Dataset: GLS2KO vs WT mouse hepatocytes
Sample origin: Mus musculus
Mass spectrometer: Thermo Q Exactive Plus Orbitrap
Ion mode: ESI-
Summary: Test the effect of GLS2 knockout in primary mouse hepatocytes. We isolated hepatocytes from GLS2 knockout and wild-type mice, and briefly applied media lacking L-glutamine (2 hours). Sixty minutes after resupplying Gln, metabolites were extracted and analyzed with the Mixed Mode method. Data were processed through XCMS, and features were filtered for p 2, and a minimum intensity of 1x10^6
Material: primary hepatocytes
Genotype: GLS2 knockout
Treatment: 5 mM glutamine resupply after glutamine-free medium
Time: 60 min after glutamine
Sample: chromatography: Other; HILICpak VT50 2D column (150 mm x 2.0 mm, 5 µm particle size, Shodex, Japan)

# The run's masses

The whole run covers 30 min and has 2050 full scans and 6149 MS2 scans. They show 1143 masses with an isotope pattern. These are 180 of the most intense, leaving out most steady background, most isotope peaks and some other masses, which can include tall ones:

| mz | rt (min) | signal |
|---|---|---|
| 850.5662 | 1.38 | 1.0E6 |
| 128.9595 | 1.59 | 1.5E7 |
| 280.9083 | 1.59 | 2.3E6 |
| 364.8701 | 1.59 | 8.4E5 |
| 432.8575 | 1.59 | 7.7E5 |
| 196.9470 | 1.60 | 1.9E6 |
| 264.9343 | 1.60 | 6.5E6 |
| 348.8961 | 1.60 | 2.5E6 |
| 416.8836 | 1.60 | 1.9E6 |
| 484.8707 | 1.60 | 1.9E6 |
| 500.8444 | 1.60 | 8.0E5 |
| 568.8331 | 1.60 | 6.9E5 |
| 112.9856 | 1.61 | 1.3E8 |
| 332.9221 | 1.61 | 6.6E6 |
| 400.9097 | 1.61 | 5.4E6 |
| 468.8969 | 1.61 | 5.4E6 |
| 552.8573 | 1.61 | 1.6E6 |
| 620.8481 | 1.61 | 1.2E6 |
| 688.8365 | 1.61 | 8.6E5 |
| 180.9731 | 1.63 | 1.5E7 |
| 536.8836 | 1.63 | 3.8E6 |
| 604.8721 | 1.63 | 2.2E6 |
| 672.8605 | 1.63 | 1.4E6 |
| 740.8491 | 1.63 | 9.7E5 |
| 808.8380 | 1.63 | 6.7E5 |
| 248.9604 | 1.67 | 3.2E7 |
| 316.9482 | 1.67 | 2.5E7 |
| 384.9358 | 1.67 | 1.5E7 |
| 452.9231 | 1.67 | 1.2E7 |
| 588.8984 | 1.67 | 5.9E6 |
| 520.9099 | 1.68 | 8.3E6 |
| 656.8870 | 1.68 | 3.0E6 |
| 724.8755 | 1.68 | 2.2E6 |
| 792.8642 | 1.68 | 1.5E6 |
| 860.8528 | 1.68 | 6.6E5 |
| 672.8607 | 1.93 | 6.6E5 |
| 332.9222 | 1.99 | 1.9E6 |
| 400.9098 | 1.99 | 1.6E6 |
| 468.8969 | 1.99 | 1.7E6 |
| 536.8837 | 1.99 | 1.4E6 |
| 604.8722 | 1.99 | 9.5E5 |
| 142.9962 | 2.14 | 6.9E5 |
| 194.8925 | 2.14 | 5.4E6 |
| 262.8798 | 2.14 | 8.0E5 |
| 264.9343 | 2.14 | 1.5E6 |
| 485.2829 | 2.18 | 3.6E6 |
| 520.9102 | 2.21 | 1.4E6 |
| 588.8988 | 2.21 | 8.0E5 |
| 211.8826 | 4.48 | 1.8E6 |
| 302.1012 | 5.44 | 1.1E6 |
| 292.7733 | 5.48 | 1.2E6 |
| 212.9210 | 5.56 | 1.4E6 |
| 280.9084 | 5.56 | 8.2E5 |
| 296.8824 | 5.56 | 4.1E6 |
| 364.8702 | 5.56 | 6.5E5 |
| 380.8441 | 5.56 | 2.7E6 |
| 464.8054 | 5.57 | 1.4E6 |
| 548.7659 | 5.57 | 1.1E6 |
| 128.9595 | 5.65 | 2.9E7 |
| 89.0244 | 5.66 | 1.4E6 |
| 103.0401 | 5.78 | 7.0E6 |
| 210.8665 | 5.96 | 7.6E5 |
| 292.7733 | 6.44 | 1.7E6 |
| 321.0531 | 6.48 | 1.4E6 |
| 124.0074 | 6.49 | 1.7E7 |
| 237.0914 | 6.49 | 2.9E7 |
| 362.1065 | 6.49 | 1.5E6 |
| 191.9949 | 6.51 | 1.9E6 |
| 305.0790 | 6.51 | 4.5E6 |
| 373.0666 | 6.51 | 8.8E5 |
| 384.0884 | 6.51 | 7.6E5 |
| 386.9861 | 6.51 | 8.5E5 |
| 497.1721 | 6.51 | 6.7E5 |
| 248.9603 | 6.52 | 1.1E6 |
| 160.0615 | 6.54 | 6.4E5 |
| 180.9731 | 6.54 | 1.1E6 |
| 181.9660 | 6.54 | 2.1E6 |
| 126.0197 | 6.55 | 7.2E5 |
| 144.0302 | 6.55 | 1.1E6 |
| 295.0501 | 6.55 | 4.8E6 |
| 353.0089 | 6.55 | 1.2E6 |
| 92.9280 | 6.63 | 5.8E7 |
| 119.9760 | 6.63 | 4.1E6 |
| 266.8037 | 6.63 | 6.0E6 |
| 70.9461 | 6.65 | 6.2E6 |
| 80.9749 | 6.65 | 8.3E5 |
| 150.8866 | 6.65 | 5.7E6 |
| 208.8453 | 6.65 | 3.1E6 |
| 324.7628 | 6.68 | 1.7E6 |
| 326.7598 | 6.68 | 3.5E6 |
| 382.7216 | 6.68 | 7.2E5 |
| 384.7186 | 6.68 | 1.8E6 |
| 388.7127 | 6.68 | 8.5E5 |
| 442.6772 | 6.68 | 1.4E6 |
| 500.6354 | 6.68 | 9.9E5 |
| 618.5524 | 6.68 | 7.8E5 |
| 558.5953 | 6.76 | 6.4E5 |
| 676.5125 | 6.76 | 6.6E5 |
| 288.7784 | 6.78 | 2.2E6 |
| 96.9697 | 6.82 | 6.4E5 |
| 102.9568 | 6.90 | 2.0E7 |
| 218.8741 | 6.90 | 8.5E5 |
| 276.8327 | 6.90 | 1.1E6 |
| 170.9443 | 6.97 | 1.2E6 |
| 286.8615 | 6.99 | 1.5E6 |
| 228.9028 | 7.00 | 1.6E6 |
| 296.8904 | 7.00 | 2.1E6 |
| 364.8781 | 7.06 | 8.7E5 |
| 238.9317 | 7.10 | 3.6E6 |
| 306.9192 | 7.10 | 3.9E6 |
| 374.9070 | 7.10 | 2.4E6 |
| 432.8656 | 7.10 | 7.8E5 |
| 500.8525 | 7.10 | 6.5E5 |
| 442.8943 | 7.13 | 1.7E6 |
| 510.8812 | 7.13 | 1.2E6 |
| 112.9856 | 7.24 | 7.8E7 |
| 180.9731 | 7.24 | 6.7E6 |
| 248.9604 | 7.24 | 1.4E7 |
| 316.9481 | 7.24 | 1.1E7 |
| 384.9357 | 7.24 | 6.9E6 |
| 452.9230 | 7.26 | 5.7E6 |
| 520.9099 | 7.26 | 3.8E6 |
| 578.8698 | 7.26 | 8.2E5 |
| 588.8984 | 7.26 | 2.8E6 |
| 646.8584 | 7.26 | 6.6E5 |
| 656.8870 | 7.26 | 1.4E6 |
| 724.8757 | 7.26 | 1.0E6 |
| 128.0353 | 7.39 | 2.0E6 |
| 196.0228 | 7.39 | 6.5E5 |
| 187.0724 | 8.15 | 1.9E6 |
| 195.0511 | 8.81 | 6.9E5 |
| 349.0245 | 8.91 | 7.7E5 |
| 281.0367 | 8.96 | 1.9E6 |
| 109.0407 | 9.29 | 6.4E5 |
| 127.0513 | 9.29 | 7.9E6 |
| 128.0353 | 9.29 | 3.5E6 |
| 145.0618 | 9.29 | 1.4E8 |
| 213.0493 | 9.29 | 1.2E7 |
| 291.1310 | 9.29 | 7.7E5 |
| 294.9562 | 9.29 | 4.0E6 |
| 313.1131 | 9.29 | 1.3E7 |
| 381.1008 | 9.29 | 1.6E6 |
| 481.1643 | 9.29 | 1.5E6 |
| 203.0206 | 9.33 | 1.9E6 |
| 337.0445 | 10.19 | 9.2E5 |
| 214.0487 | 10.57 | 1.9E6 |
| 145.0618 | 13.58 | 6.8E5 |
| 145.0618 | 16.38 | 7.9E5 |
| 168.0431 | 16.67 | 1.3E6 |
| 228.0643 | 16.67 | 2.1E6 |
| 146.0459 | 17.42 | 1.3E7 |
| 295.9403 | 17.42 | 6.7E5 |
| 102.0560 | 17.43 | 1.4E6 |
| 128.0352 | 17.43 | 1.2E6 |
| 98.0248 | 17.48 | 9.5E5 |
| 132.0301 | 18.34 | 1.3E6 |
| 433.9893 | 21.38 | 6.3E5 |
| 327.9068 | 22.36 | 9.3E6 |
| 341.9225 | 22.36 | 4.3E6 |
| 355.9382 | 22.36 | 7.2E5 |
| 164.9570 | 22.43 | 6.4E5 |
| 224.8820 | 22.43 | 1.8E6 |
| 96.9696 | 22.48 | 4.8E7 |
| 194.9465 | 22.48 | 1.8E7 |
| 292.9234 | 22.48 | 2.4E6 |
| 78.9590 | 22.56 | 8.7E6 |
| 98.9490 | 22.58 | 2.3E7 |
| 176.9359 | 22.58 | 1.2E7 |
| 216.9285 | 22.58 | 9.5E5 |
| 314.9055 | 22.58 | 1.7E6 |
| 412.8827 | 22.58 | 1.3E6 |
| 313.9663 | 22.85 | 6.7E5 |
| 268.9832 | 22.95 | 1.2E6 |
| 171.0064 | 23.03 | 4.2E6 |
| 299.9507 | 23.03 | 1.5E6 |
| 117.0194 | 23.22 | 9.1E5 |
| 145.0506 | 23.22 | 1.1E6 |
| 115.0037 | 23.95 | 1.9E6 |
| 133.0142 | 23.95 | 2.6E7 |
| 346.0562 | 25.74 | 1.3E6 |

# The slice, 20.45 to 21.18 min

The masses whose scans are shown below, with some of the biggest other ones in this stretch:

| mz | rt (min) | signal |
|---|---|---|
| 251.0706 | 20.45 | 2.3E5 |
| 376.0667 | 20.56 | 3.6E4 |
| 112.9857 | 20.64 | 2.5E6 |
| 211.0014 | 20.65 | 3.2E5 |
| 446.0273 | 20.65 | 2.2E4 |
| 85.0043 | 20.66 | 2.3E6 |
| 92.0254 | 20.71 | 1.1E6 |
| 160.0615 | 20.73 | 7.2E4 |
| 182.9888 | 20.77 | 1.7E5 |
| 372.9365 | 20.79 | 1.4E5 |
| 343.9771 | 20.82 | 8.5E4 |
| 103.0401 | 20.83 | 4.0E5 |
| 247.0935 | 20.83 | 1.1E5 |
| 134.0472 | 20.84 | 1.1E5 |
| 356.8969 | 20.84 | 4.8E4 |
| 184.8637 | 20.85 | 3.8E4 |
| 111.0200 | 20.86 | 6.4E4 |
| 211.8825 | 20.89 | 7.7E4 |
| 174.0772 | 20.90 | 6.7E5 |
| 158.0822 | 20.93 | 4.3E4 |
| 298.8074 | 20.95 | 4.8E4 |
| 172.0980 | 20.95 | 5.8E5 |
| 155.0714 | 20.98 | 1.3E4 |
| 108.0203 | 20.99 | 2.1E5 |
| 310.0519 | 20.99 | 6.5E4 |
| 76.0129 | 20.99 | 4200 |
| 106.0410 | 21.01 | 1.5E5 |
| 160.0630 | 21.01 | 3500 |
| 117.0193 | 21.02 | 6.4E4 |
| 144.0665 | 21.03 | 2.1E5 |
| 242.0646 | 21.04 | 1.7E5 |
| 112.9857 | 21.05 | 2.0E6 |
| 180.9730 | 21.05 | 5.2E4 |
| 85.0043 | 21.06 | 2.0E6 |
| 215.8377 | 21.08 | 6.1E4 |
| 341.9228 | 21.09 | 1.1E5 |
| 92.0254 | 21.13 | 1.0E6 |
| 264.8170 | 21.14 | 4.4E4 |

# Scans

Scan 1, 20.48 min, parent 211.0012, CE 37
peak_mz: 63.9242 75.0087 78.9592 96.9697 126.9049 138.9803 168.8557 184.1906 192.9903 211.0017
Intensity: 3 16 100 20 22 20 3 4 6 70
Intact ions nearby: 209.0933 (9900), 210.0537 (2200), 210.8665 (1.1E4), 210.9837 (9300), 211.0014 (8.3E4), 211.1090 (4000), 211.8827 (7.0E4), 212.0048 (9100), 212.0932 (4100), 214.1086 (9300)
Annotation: Ion C5H8O7P-, likely [M-H]- of C5H9O7P; structure open.
Peak formulas, by exact mass:
- 211.0017: C5H8O7P- precursor
- 192.9903: C5H6O6P- (loss of H2O)
- 138.9803: C2H4O5P- (loss of C3H4O2)
- 96.9697: H2O4P-
- 78.9592: O3P-
- 75.0087: C2H3O3-

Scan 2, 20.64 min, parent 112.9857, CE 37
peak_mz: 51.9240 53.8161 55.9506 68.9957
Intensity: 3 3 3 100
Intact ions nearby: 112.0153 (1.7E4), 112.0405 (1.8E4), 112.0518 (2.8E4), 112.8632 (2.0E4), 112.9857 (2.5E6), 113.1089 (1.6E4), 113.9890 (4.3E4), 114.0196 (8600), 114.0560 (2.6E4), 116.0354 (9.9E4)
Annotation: Ion C2F3O2-, likely [M-H]- of C2HF3O2; structure open.
Ranked candidates for C2HF3O2 [M-H]-:
- Trifluoroacetic acid, O=C(O)C(F)(F)F: 50%
- 2,2-difluoro-2-hydroxyacetyl fluoride, O=C(F)C(O)(F)F: 6%
- none of these: 44%
Peak formulas, by exact mass:
- 68.9957: CF3- (loss of CO2)

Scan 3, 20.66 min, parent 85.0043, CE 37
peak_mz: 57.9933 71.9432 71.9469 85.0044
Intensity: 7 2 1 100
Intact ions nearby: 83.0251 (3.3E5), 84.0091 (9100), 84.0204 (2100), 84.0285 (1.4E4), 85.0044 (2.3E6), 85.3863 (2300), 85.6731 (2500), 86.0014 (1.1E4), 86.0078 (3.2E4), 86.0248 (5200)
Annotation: Ion C2HN2O2-, likely [M-H]- of C2H2N2O2; structure open.
Peak formulas, by exact mass:
- 85.0044: C2HN2O2- precursor
- 57.9933: CNO2- (loss of HCN)

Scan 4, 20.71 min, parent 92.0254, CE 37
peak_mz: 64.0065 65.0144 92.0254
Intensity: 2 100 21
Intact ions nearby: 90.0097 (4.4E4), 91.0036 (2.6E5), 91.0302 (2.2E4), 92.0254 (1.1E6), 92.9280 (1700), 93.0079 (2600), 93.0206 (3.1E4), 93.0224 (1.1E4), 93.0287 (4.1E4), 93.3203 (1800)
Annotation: Ion C4H2N3-, likely [M-H]- of C4H3N3; structure open.
Ranked candidates for C4H3N3 [M-H]-:
- 2-(aminomethylidene)propanedinitrile, N#CC(C#N)=CN: 29%
- 2-aminobut-2-enedinitrile, N#CC=C(N)C#N: 5%
- 1H-pyrazole-4-carbonitrile, N#Cc1cn[nH]c1: 4%
- none of these: 62%
Peak formulas, by exact mass:
- 92.0254: C4H2N3- precursor
- 65.0144: C3HN2- (loss of HCN)

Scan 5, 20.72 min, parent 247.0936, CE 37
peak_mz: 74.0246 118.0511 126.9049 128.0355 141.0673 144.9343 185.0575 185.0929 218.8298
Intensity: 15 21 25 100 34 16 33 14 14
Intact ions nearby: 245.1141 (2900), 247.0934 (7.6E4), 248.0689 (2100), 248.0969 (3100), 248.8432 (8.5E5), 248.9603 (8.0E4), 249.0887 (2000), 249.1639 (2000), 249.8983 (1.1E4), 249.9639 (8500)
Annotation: Ion C9H15N2O6-, likely [M-H]- of C9H16N2O6; structure open. Class: Carboxylic acids and derivatives.
Ranked candidates for C9H16N2O6 [M-H]-:
- gamma-glutamylthreonine, CC(O)C(NC(=O)CCC(N)C(=O)O)C(=O)O: 50%
- none of these: 50%
Peak formulas, by exact mass:
- 185.0929: C8H13N2O3- (loss of CH2O3)
- 185.0575: C7H9N2O4- (loss of C2H6O2)
- 141.0673: C6H9N2O2-
- 128.0355: C5H6NO3-
- 118.0511: C4H8NO3-
- 74.0246: C2H4NO2-

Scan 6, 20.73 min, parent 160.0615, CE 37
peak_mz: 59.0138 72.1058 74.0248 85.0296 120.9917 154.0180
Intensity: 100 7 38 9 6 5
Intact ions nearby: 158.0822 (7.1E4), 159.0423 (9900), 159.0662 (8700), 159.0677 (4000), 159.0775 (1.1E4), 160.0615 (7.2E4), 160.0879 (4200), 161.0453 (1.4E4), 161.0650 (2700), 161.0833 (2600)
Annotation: Ion formula C6H10NO4-; adduct and structure open.
Peak formulas, by exact mass:
- 85.0296: C4H5O2- (loss of C2H5NO2)
- 74.0248: C2H4NO2- (loss of C4H6O2)
- 59.0138: C2H3O2-

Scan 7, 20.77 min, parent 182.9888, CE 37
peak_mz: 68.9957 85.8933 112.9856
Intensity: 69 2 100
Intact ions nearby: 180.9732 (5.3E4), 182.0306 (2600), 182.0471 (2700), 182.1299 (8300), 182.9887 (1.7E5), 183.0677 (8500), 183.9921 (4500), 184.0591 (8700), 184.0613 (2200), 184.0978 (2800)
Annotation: Ion formula C3HF6O2-; adduct and structure open.
Peak formulas, by exact mass:
- 112.9856: C2F3O2- (loss of CHF3)
- 68.9957: CF3-

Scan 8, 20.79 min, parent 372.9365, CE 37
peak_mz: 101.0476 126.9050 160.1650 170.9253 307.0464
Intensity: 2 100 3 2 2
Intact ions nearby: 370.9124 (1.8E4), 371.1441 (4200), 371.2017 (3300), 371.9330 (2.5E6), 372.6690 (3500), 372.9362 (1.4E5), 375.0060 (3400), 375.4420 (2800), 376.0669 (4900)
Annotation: Reads as inorganic or metal-containing ion.

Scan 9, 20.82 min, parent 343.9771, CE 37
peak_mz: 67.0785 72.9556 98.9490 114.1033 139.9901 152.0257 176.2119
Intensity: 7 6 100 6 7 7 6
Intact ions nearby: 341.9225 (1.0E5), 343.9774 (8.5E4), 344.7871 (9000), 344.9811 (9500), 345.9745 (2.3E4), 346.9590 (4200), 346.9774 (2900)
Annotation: Candidate ion formulas, none certain: C13H5ClF2NO6-, score 0.13.

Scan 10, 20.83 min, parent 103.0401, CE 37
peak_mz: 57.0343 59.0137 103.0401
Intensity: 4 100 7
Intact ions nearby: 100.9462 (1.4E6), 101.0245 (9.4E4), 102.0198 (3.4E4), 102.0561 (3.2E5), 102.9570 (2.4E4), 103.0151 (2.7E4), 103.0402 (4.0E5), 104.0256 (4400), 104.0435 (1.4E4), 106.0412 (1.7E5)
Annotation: Ion formula C4H7O3-; adduct and structure open.
Peak formulas, by exact mass:
- 103.0401: C4H7O3- precursor
- 59.0137: C2H3O2- (loss of C2H4O)
- 57.0343: C3H5O- (loss of CH2O2)

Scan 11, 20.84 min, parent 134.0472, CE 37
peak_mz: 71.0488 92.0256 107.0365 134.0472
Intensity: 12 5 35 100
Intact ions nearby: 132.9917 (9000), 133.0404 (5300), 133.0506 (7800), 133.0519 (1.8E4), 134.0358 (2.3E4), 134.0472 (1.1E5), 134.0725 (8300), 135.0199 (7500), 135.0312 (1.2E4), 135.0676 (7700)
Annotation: Ion formula C5H4N5-; adduct and structure open.
Peak formulas, by exact mass:
- 134.0472: C5H4N5- precursor
- 107.0365: C4H3N4- (loss of HCN)
- 92.0256: C4H2N3- (loss of CH2N2)

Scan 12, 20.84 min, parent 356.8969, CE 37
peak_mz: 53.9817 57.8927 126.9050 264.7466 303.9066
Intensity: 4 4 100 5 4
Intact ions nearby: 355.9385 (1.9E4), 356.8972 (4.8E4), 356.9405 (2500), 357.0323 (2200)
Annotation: Reads as inorganic or metal-containing ion.

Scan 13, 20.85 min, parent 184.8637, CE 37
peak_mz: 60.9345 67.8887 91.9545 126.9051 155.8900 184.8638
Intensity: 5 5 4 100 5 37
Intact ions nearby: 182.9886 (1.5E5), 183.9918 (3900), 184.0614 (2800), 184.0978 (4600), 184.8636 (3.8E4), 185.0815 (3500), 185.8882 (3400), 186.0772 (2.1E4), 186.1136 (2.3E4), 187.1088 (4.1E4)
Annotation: Reads as inorganic or metal-containing ion.

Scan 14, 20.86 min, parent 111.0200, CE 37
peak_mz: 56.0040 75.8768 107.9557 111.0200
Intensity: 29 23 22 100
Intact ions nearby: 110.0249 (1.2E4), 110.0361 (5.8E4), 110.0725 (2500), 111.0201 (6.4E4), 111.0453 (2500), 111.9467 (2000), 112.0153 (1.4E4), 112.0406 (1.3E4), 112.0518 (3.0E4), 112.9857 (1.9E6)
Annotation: Ion formula C4H3N2O2-; adduct and structure open.

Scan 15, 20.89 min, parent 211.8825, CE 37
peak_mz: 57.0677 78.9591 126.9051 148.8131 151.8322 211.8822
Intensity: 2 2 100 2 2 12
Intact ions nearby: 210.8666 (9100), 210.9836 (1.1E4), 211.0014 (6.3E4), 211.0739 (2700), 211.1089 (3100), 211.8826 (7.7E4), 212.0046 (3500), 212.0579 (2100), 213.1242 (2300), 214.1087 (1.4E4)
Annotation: Reads as inorganic or metal-containing ion.

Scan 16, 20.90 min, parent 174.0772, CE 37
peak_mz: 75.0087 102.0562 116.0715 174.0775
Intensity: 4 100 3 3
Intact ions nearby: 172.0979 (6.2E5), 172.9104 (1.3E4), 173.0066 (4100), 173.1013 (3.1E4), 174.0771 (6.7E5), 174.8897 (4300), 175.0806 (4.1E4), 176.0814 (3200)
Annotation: Ion C7H12NO4-, likely [M-H]- of C7H13NO4; structure open.
Peak formulas, by exact mass:
- 174.0775: C7H12NO4- precursor
- 102.0562: C4H8NO2- (loss of C3H4O2)

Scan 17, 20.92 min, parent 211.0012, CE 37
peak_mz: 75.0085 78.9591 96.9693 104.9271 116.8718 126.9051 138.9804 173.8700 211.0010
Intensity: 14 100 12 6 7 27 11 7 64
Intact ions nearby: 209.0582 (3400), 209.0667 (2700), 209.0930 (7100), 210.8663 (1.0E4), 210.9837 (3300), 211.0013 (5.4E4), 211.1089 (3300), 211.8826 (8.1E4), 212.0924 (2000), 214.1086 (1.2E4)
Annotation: Ion C5H8O7P-, likely [M-H]- of C5H9O7P; structure open.
Peak formulas, by exact mass:
- 211.0010: C5H8O7P- precursor
- 138.9804: C2H4O5P- (loss of C3H4O2)
- 96.9693: H2O4P-
- 78.9591: O3P-
- 75.0085: C2H3O3-

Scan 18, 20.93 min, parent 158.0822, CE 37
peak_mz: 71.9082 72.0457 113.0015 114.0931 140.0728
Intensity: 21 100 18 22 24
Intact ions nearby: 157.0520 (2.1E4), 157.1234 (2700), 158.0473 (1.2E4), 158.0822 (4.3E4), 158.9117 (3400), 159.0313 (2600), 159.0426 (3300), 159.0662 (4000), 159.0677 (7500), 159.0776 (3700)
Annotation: Ion C7H12NO3-, likely [M-H]- of C7H13NO3; structure open.
Ranked candidates for C7H13NO3 [M-H]-:
- 4-oxo-4-(propylamino)butanoic acid, CCCNC(=O)CCC(=O)O: 13%
- 6-hydroxyiminoheptanoic acid, CC(CCCCC(=O)O)=NO (in silico): 9%
- 4-oxo-4-(propan-2-ylamino)butanoic acid, CC(C)NC(=O)CCC(=O)O: 8%
- none of these: 70%
Peak formulas, by exact mass:
- 114.0931: C6H12NO- (loss of CO2)
- 72.0457: C3H6NO- (loss of C4H6O2)

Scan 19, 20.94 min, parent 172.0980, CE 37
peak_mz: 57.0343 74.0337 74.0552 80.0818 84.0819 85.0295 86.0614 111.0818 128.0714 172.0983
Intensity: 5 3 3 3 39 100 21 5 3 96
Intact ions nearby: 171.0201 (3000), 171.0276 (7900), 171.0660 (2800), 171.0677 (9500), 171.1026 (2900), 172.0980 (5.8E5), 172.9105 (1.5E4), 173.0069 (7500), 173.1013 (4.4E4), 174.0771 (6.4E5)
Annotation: Ion formula C8H14NO3-; adduct and structure open.
Peak formulas, by exact mass:
- 172.0983: C8H14NO3- precursor
- 111.0818: C7H11O- (loss of CH3NO2)
- 86.0614: C4H8NO- (loss of C4H6O2)
- 85.0295: C4H5O2- (loss of C4H9NO)
- 84.0819: C5H10N- (loss of C3H4O3)
- 57.0343: C3H5O-

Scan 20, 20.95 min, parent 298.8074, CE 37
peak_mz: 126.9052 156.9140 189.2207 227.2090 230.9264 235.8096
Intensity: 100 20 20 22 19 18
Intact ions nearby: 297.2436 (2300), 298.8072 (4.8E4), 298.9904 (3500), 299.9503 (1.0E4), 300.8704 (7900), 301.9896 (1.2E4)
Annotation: Reads as inorganic or metal-containing ion.

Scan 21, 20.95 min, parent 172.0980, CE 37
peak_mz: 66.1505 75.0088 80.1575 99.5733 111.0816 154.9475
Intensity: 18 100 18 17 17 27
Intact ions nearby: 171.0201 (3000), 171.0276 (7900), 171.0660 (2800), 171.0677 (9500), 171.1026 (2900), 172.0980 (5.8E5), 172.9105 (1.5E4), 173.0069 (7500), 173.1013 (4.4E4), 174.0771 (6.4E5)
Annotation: Ion C8H14NO3-, likely [M-H]- of C8H15NO3; structure open.
Peak formulas, by exact mass:
- 111.0816: C7H11O- (loss of CH3NO2)
- 75.0088: C2H3O3- (loss of C6H11N)

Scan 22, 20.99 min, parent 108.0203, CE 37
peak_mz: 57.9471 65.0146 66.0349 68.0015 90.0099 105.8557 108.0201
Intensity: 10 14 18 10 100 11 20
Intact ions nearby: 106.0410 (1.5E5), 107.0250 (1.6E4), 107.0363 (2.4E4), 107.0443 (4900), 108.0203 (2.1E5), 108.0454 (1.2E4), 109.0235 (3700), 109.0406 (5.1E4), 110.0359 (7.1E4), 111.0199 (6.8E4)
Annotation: Ion C4H2N3O-, likely [M-H]- of C4H3N3O; structure open.
Ranked candidates for C4H3N3O [M-H]-:
- 2-[amino(hydroxy)methylidene]propanedinitrile, N#CC(C#N)=C(N)O: 20%
- N#CCC(C#N)=NO (in silico): 11%
- 2-[(hydroxyamino)methylidene]propanedinitrile, N#CC(C#N)=CNO: 7%
- none of these: 62%
Peak formulas, by exact mass:
- 108.0201: C4H2N3O- precursor
- 90.0099: C4N3- (loss of H2O)
- 68.0015: C2N2O-•
- 65.0146: C3HN2- (loss of HNCO)

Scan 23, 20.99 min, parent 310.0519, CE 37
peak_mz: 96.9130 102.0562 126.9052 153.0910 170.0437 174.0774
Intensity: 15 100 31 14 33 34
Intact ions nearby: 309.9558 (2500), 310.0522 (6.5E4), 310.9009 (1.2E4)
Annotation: No annotation.

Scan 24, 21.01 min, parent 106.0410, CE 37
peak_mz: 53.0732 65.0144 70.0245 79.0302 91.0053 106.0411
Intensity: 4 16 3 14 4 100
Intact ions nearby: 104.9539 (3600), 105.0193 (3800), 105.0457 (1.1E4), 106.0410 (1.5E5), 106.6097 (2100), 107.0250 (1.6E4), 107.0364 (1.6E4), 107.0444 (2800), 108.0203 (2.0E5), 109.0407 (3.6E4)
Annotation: Ion C5H4N3-, likely [M-H]- of C5H5N3; structure open.
Peak formulas, by exact mass:
- 106.0411: C5H4N3- precursor
- 79.0302: C4H3N2- (loss of HCN)
- 65.0144: C3HN2- (loss of C2H3N)

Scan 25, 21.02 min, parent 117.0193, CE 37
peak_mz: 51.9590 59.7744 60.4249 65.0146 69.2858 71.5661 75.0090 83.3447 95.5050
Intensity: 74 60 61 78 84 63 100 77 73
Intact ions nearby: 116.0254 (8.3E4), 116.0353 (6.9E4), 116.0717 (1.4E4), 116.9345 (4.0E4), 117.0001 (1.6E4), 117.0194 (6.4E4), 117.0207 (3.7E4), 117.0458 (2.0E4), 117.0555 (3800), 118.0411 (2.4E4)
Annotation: Ion C4H5O4-, likely [M-H]- of C4H6O4; structure open. Some main peaks are unassigned, so the spectrum may be mixed. The spectrum may be mixed.

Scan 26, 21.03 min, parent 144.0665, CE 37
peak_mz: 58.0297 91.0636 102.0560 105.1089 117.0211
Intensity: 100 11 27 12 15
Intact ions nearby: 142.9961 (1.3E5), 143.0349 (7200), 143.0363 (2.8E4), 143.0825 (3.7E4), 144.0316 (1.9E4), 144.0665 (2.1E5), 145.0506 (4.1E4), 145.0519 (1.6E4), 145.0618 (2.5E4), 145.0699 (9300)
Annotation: Ion C6H10NO3-, likely [M-H]- of C6H11NO3; structure open.
Ranked candidates for C6H11NO3 [M-H]-:
- 4-acetamidobutanoate, CC(=O)NCCCC(=O)O: 31%
- 3-acetamidobutanoic acid, CC(=O)NC(C)CC(=O)O: 12%
- 2-acetamidobutanoic acid, CCC(NC(C)=O)C(=O)O: 6%
- none of these: 51%
Peak formulas, by exact mass:
- 102.0560: C4H8NO2- (loss of C2H2O)
- 58.0297: C2H4NO- (loss of C4H6O2)

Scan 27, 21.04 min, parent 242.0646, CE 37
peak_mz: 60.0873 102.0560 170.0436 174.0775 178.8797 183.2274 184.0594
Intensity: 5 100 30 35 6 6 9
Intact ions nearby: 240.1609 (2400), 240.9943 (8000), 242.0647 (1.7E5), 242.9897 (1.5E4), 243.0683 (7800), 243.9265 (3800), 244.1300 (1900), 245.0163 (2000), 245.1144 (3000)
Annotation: Unassigned.

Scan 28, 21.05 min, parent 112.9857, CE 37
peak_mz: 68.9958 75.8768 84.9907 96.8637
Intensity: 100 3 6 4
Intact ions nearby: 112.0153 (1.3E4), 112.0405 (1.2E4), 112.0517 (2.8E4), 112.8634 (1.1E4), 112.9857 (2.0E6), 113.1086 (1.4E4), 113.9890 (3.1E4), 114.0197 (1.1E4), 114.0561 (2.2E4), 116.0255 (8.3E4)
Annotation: [M-H]- of C2HF3O2, probably Trifluoroacetic acid, O=C(O)C(F)(F)F.
Ranked candidates for C2HF3O2 [M-H]-:
- Trifluoroacetic acid, O=C(O)C(F)(F)F: 80%
- none of these: 20%
Peak formulas, by exact mass:
- 84.9907: CF3O- (loss of CO)
- 68.9958: CF3- (loss of CO2)

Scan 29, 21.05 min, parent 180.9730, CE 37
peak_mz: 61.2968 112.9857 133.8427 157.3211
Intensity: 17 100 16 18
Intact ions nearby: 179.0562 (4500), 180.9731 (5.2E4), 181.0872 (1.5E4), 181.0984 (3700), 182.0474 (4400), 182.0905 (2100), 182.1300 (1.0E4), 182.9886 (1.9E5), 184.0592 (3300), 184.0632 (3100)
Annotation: [M-H+HCOONa]- of C2HF3O2, probably Trifluoroacetic acid, O=C(O)C(F)(F)F. Another ion of the same compound would help confirm this.
Peak formulas, by exact mass:
- 112.9857: C2F3O2- (loss of CHNaO2)

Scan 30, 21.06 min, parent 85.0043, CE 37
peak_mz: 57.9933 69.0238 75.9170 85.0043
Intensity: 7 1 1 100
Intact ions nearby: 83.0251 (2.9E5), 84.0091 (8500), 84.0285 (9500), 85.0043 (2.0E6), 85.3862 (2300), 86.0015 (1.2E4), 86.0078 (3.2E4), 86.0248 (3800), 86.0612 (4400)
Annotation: Ion C2HN2O2-, likely [M-H]- of C2H2N2O2; structure open.
Peak formulas, by exact mass:
- 85.0043: C2HN2O2- precursor
- 57.9933: CNO2- (loss of HCN)

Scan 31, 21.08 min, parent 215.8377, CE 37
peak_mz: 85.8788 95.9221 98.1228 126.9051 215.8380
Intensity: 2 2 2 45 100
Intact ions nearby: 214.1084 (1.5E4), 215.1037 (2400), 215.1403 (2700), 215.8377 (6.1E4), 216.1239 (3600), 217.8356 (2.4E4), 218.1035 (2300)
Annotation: Reads as inorganic or metal-containing ion.

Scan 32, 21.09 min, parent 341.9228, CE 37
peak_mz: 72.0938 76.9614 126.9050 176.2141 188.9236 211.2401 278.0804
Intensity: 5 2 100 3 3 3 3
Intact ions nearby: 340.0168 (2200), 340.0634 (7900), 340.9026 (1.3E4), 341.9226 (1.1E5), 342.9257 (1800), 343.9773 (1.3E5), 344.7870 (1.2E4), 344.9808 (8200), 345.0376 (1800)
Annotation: Reads as inorganic or metal-containing ion.

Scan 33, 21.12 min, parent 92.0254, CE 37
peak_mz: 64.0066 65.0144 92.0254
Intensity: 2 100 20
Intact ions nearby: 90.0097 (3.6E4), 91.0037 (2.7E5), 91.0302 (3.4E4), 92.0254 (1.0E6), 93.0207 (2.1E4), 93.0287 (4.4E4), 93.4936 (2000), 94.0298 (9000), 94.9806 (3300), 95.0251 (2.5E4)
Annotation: Ion C4H2N3-, likely [M-H]- of C4H3N3; structure open.
Ranked candidates for C4H3N3 [M-H]-:
- 2-(aminomethylidene)propanedinitrile, N#CC(C#N)=CN: 29%
- 2-aminobut-2-enedinitrile, N#CC=C(N)C#N: 5%
- 1H-pyrazole-4-carbonitrile, N#Cc1cn[nH]c1: 4%
- none of these: 62%
Peak formulas, by exact mass:
- 92.0254: C4H2N3- precursor
- 65.0144: C3HN2- (loss of HCN)

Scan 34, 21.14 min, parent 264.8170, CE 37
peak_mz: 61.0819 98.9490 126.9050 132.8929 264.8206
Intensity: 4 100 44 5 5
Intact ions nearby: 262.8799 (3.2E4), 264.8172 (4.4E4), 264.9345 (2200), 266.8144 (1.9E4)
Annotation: Reads as inorganic or metal-containing ion.

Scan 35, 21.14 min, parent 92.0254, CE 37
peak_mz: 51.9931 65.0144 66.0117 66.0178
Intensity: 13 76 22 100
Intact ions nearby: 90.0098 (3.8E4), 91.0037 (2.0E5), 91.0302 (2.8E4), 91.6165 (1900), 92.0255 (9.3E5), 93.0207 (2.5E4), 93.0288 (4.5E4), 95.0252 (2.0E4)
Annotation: Ion C4H2N3-, likely [M-H]- of C4H3N3; structure open. Some main peaks are unassigned, so the spectrum may be mixed.

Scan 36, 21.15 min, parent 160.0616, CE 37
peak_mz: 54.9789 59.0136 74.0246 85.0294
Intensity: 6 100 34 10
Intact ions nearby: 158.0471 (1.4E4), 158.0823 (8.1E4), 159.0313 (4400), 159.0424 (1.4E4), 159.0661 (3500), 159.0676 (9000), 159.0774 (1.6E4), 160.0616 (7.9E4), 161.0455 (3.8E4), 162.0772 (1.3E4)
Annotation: Ion formula C6H10NO4-; adduct and structure open.
Peak formulas, by exact mass:
- 85.0294: C4H5O2- (loss of C2H5NO2)
- 74.0246: C2H4NO2- (loss of C4H6O2)
- 59.0136: C2H3O2-

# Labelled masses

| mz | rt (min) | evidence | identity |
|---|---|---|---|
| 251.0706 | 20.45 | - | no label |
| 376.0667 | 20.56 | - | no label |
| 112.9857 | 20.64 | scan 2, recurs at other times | probably C2HF3O2 [M-H]- (perhaps background, or a peak's tail) |
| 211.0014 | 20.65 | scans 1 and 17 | probably C5H9O7P [M-H]- |
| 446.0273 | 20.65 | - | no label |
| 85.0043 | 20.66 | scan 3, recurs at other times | probably C2H2N2O2 [M-H]- (perhaps background, or a peak's tail) |
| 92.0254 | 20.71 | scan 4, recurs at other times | probably C4H3N3 [M-H]- (perhaps background, or a peak's tail) |
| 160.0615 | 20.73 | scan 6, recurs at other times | C6H10NO4- (perhaps background, or a peak's tail) |
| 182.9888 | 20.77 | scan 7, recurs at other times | C3HF6O2- (perhaps background, or a peak's tail) |
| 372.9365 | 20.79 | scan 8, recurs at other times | probably an inorganic or metal-containing ion (perhaps background, or a peak's tail) |
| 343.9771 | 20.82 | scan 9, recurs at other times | no label (perhaps background, or a peak's tail) |
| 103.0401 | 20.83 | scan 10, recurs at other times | C4H7O3- (perhaps background, or a peak's tail) |
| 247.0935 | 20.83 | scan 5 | probably C9H16N2O6 [M-H]- |
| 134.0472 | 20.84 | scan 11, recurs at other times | C5H4N5- (perhaps background, or a peak's tail) |
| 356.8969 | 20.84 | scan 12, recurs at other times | probably an inorganic or metal-containing ion (perhaps background, or a peak's tail) |
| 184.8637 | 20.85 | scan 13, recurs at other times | probably an inorganic or metal-containing ion (perhaps background, or a peak's tail) |
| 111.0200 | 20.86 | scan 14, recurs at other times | probably C4H3N2O2- (perhaps background, or a peak's tail) |
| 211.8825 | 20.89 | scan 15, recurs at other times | probably an inorganic or metal-containing ion (perhaps background, or a peak's tail) |
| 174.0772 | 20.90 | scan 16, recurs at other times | probably C7H13NO4 [M-H]- (perhaps background, or a peak's tail) |
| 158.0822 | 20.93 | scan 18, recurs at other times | probably C7H13NO3 [M-H]- (perhaps background, or a peak's tail) |
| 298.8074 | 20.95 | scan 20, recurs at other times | probably an inorganic or metal-containing ion (perhaps background, or a peak's tail) |
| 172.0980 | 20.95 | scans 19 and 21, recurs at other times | probably C8H15NO3 [M-H]- (perhaps background, or a peak's tail) |
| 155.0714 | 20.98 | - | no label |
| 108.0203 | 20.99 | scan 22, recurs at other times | probably C4H3N3O [M-H]- (perhaps background, or a peak's tail) |
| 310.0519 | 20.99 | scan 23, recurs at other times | no label (perhaps background, or a peak's tail) |
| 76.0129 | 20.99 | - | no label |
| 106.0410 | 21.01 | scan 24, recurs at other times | probably C5H5N3 [M-H]- (perhaps background, or a peak's tail) |
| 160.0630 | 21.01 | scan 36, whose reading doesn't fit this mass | no label |
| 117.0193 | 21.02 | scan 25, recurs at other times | probably C4H6O4 [M-H]- (the spectrum may be mixed) (perhaps background, or a peak's tail) |
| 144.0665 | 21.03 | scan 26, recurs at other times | probably C6H11NO3 [M-H]- (perhaps background, or a peak's tail) |
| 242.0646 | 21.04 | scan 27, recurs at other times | no label (perhaps background, or a peak's tail) |
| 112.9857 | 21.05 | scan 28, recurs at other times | likely Trifluoroacetic acid, C2HF3O2 [M-H]-, usually a lab contaminant (perhaps background, or a peak's tail) |
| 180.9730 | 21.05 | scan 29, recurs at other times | likely Trifluoroacetic acid, C2HF3O2 [M-H+HCOONa]-, usually a lab contaminant (perhaps background, or a peak's tail) |
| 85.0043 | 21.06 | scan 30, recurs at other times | probably C2H2N2O2 [M-H]- (perhaps background, or a peak's tail) |
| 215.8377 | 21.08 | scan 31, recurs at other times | probably an inorganic or metal-containing ion (perhaps background, or a peak's tail) |
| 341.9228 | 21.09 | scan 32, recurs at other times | probably an inorganic or metal-containing ion (perhaps background, or a peak's tail) |
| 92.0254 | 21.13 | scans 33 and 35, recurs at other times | probably C4H3N3 [M-H]- (perhaps background, or a peak's tail) |
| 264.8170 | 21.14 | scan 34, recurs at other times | probably an inorganic or metal-containing ion (perhaps background, or a peak's tail) |